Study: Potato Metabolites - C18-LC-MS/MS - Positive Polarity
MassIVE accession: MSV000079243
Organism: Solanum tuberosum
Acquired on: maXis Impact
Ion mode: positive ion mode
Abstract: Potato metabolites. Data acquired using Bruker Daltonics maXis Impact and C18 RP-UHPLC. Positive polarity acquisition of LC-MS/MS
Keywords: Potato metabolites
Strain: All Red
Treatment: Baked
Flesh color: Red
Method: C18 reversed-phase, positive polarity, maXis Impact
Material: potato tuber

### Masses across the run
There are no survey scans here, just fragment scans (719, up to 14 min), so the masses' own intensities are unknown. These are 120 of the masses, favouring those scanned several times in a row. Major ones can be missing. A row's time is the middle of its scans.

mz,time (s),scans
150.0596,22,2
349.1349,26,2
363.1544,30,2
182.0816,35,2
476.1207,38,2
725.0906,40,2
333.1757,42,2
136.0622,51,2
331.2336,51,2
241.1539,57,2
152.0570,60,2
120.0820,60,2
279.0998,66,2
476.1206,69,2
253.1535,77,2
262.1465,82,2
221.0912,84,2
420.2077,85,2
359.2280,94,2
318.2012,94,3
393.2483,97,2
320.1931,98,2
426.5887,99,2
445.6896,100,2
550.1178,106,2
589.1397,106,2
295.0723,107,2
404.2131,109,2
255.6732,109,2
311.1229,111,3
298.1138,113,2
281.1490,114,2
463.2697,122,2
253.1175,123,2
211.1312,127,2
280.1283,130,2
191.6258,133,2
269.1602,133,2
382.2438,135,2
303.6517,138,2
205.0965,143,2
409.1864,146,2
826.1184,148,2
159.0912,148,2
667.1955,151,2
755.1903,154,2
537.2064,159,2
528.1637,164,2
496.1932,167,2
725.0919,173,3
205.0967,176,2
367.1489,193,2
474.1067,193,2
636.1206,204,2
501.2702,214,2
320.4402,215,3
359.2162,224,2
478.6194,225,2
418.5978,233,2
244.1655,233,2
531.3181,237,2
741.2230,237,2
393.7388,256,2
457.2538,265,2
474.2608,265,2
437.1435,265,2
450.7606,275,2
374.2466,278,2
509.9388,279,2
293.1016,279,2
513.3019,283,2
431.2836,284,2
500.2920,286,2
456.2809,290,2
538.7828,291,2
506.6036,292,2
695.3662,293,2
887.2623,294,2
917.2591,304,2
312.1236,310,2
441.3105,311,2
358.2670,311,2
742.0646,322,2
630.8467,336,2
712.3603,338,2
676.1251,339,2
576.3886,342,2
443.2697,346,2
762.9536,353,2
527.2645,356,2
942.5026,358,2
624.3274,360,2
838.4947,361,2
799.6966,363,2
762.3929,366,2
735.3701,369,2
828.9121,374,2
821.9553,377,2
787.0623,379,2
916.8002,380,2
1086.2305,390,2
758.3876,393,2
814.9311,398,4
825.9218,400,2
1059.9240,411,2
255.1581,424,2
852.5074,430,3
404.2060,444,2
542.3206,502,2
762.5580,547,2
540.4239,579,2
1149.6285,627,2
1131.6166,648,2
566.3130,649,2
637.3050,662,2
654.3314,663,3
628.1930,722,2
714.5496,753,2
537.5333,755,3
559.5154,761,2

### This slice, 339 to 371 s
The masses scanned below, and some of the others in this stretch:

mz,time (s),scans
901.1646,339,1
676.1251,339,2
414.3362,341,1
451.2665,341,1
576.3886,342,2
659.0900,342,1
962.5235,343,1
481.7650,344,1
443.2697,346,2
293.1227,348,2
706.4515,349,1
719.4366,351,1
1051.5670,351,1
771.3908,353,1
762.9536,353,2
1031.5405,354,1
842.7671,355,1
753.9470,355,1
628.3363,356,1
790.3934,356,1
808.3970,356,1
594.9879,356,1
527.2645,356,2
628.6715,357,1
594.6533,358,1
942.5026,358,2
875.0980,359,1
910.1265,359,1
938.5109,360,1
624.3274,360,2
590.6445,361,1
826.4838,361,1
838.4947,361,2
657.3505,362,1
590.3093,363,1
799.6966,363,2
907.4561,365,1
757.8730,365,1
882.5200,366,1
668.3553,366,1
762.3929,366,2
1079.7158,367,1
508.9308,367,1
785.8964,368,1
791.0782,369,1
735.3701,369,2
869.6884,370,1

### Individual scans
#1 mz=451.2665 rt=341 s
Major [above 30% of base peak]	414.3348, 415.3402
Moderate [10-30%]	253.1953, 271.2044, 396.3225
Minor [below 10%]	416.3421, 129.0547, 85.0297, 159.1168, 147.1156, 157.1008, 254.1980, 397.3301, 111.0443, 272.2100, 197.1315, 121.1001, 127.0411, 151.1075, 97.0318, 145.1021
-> Mass differences fit C6H12O6 to 271.2044. Fragments with one fitting formula: 129.0547 C6H9O3+.

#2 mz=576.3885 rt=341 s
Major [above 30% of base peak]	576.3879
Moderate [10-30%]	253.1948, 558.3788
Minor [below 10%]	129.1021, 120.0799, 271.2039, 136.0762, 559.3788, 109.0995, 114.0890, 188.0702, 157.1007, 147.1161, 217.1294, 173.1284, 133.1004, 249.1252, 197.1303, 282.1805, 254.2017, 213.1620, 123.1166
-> C33H54NO7+; most likely C33H53NO7 as [M+H]+. No structure assigned. (p = 0.77). Class: Steroids and steroid derivatives.
Peak assignments:
  576.3879: C33H54NO7+ (precursor)
  558.3788: C33H52NO6+
  254.2017: C19H26+•
  253.1948: C19H25+
  188.0702: C11H10NO2+
  157.1007: C12H13+
  147.1161: C11H15+
  136.0762: C8H10NO+
  133.1004: C10H13+
  123.1166: C9H15+

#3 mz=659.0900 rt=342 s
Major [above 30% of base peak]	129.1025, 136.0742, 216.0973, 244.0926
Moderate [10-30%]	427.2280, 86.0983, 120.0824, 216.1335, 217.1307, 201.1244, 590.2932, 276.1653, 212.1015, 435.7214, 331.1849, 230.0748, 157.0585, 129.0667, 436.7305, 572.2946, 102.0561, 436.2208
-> Unknown.

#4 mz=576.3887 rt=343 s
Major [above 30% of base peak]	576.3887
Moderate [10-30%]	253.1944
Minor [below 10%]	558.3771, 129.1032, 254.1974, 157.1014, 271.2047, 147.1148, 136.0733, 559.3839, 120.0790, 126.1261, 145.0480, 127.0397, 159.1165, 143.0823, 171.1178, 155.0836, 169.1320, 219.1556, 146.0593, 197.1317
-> C33H54NO7+; most likely C33H53NO7 as [M+H]+. No structure assigned.

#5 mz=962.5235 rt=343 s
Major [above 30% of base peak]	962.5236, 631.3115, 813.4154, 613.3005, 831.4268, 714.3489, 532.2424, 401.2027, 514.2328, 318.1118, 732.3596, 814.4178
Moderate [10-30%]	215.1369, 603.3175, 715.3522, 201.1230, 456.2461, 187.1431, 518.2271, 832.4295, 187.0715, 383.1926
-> C42H76N9O14S+; most likely C42H75N9O14S as [M+H]+. No structure assigned. (p = 0.80).
Peak assignments:
  962.5236: C42H76N9O14S+ (precursor)
  201.1230: C9H17N2O3+
  187.0715: C7H11N2O4+

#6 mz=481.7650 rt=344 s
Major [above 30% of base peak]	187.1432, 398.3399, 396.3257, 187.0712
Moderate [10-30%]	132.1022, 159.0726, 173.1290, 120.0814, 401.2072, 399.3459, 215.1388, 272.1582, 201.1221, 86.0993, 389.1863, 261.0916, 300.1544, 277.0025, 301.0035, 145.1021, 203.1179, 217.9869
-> Fragments with one fitting formula: 132.1022 C6H14NO2+.

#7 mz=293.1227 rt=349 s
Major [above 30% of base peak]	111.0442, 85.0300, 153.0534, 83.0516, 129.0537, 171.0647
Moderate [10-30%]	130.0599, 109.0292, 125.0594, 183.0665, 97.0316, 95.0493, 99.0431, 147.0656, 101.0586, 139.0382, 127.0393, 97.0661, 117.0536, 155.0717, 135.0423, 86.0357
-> Tentative composition C12H21O8+. This scan alone may not settle the call. (p = 0.80).
Peak assignments:
  171.0647: C8H11O4+
  147.0656: C6H11O4+
  139.0382: C7H7O3+
  129.0537: C6H9O3+
  127.0393: C6H7O3+
  125.0594: C7H9O2+
  117.0536: C5H9O3+
  111.0442: C6H7O2+
  109.0292: C6H5O2+
  99.0431: C5H7O2+
  95.0493: C6H7O+

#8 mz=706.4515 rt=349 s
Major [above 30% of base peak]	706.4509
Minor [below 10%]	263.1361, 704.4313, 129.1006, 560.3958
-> Tentative composition C39H64NO10+. This scan alone may not settle the call.

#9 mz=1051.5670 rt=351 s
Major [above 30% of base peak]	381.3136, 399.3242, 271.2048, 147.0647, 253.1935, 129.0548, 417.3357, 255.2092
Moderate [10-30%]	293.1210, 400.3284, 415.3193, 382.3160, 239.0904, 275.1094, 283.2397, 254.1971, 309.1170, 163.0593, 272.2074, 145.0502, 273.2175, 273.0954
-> C51H87O22+; most likely C51H86O22 as [M+H]+. No structure assigned. (p = 0.83). Class: Steroids and steroid derivatives.
Peak assignments:
  417.3357: C27H45O3+
  415.3193: C27H43O3+
  399.3242: C27H43O2+
  381.3136: C27H41O+
  309.1170: C12H21O9+
  273.0954: C12H17O7+
  271.2048: C19H27O+
  255.2092: C19H27+
  239.0904: C12H15O5+
  163.0593: C6H11O5+
  147.0647: C6H11O4+
  145.0502: C6H9O4+
  129.0548: C6H9O3+

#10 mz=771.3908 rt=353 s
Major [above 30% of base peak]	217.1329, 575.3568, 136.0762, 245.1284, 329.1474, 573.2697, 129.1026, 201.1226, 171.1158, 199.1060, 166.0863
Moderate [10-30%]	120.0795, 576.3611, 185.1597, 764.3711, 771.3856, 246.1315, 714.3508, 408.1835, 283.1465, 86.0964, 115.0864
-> Fragments with one fitting formula: 171.1158 C13H15+, 136.0762 C8H10NO+, 115.0864 C5H11N2O+, 86.0964 C5H12N+. Commonly read as 136.0762 (tyrosine immonium), 86.0964 (leucine or isoleucine immonium), though other structures fit.

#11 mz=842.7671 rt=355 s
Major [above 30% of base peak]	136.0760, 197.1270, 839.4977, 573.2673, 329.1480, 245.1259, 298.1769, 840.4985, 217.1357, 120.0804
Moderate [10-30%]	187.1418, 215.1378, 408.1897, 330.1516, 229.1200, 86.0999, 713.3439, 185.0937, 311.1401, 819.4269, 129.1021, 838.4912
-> Fragments with one fitting formula: 136.0760 C8H10NO+. Commonly read as 136.0760 (tyrosine immonium), though other structures fit.

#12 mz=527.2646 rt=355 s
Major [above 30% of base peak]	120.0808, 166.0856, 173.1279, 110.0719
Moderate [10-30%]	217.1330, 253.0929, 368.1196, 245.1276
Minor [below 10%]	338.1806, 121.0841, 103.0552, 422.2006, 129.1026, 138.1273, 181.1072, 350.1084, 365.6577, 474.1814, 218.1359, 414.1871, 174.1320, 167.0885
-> Fragments with one fitting formula: 138.1273 C9H16N+.

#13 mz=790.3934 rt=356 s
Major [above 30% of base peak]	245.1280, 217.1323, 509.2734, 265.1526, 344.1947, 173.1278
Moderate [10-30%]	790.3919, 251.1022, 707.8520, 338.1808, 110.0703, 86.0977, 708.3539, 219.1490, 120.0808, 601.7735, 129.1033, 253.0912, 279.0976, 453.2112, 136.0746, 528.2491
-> Fragments with one fitting formula: 110.0703 C5H8N3+. Commonly read as 110.0703 (histidine immonium), though other structures fit.

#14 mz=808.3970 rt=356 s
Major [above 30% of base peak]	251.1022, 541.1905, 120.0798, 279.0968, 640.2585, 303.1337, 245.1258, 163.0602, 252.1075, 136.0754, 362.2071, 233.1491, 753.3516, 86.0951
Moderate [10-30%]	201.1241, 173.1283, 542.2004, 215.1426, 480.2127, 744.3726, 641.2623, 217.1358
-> No annotation.

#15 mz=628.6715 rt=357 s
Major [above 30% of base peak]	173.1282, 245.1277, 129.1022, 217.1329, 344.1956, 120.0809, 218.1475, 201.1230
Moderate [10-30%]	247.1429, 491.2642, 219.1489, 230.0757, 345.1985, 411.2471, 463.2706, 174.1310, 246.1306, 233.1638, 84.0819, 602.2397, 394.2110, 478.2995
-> No annotation.

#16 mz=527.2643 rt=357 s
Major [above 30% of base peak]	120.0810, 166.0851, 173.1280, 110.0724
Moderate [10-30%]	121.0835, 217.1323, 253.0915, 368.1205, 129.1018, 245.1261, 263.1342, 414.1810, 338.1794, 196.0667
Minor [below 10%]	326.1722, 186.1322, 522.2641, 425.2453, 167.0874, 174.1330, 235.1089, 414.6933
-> No annotation.

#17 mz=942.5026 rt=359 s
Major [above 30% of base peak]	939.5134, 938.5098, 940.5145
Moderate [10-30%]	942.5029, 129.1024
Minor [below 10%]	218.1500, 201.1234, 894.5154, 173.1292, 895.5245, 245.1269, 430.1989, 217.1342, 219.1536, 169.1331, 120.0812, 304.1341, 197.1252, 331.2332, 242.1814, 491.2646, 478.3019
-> Tentative composition C47H76NO18+. This ion alone may not settle the call. Some main peaks are unassigned, so the spectrum may be mixed.

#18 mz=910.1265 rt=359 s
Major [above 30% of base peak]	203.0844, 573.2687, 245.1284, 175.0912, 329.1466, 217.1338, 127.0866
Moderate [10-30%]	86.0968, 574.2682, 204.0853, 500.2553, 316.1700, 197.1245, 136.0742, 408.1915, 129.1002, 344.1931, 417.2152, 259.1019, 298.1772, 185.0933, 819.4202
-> Fragments with one fitting formula: 127.0866 C6H11N2O+, 86.0968 C5H12N+. Commonly read as 86.0968 (leucine or isoleucine immonium), though other structures fit.

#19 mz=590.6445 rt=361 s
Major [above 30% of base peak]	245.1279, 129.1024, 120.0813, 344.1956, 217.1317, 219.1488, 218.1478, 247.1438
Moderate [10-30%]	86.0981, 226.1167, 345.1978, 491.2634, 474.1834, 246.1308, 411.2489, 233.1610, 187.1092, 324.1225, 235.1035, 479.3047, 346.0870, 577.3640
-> No confident match or formula.

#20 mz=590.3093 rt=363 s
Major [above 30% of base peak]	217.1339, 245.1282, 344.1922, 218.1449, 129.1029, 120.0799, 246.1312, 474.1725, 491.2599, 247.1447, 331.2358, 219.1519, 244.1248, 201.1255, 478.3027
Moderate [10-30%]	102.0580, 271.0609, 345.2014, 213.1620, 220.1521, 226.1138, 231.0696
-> Unassigned.

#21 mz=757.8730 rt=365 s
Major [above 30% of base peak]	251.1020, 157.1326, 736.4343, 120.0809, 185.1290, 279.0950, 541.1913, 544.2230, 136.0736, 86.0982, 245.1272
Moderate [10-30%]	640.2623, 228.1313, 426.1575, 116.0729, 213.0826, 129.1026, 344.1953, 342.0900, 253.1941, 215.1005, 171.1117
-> No confident match or formula.

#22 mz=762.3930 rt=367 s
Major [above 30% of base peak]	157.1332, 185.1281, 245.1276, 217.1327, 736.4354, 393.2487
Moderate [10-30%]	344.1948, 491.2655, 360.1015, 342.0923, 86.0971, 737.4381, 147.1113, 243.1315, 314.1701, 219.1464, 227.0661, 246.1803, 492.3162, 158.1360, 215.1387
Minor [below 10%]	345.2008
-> Fragments with one fitting formula: 86.0971 C5H12N+. Commonly read as 86.0971 (leucine or isoleucine immonium), though other structures fit.

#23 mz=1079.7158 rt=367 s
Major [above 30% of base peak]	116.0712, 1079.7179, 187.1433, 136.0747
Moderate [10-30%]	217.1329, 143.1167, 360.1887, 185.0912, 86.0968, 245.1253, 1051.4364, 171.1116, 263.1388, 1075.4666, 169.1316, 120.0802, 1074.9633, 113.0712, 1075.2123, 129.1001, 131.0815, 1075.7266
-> Fragments with one fitting formula: 131.0815 C5H11N2O2+, 116.0712 C5H10NO2+, 113.0712 C5H9N2O+, 86.0968 C5H12N+. Commonly read as 86.0968 (leucine or isoleucine immonium), though other structures fit.

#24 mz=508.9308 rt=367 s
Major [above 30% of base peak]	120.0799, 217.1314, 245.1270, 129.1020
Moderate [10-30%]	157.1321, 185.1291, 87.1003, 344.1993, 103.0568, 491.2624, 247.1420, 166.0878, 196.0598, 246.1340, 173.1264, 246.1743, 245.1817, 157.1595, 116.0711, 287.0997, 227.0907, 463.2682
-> Fragments with one fitting formula: 157.1595 C10H21O+, 116.0711 C5H10NO2+.

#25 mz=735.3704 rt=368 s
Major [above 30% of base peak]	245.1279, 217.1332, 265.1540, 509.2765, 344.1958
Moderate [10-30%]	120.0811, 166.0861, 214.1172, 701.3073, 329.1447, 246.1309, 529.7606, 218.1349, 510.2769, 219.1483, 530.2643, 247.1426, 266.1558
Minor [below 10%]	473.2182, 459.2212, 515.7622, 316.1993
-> Unknown.

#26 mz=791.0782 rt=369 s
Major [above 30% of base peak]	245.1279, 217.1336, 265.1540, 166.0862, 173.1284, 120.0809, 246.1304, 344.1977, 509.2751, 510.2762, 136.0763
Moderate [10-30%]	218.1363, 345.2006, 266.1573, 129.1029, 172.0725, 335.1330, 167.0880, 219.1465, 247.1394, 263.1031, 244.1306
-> Fragments with one fitting formula: 136.0763 C8H10NO+. Commonly read as 136.0763 (tyrosine immonium), though other structures fit.

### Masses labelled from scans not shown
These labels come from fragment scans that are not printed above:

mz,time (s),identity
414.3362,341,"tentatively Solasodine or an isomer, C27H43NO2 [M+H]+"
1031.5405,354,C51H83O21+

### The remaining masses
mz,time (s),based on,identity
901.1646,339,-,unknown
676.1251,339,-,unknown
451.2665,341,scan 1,unknown
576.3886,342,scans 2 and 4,probably C33H53NO7 [M+H]+
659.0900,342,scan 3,unknown
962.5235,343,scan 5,probably C42H75N9O14S [M+H]+
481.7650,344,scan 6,unknown
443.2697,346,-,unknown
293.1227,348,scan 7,tentatively C12H21O8+
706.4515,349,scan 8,tentatively C39H64NO10+
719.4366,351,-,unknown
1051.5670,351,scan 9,probably C51H86O22 [M+H]+
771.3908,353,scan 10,unknown
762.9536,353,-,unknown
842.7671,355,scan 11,unknown
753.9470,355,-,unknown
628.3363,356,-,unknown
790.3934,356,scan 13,unknown
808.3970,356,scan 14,unknown
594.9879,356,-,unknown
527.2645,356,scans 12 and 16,unknown
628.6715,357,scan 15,unknown
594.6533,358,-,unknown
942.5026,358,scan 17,tentatively C47H76NO18+ (the spectrum may be mixed)
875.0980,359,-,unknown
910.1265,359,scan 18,unknown
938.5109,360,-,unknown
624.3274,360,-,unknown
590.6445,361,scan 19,unknown
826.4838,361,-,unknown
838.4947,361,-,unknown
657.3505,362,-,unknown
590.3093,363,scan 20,unknown
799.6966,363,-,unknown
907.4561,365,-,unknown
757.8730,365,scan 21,unknown
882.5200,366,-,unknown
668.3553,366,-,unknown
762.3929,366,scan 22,unknown
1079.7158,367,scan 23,unknown
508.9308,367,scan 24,unknown
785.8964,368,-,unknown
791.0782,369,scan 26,unknown
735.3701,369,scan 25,unknown
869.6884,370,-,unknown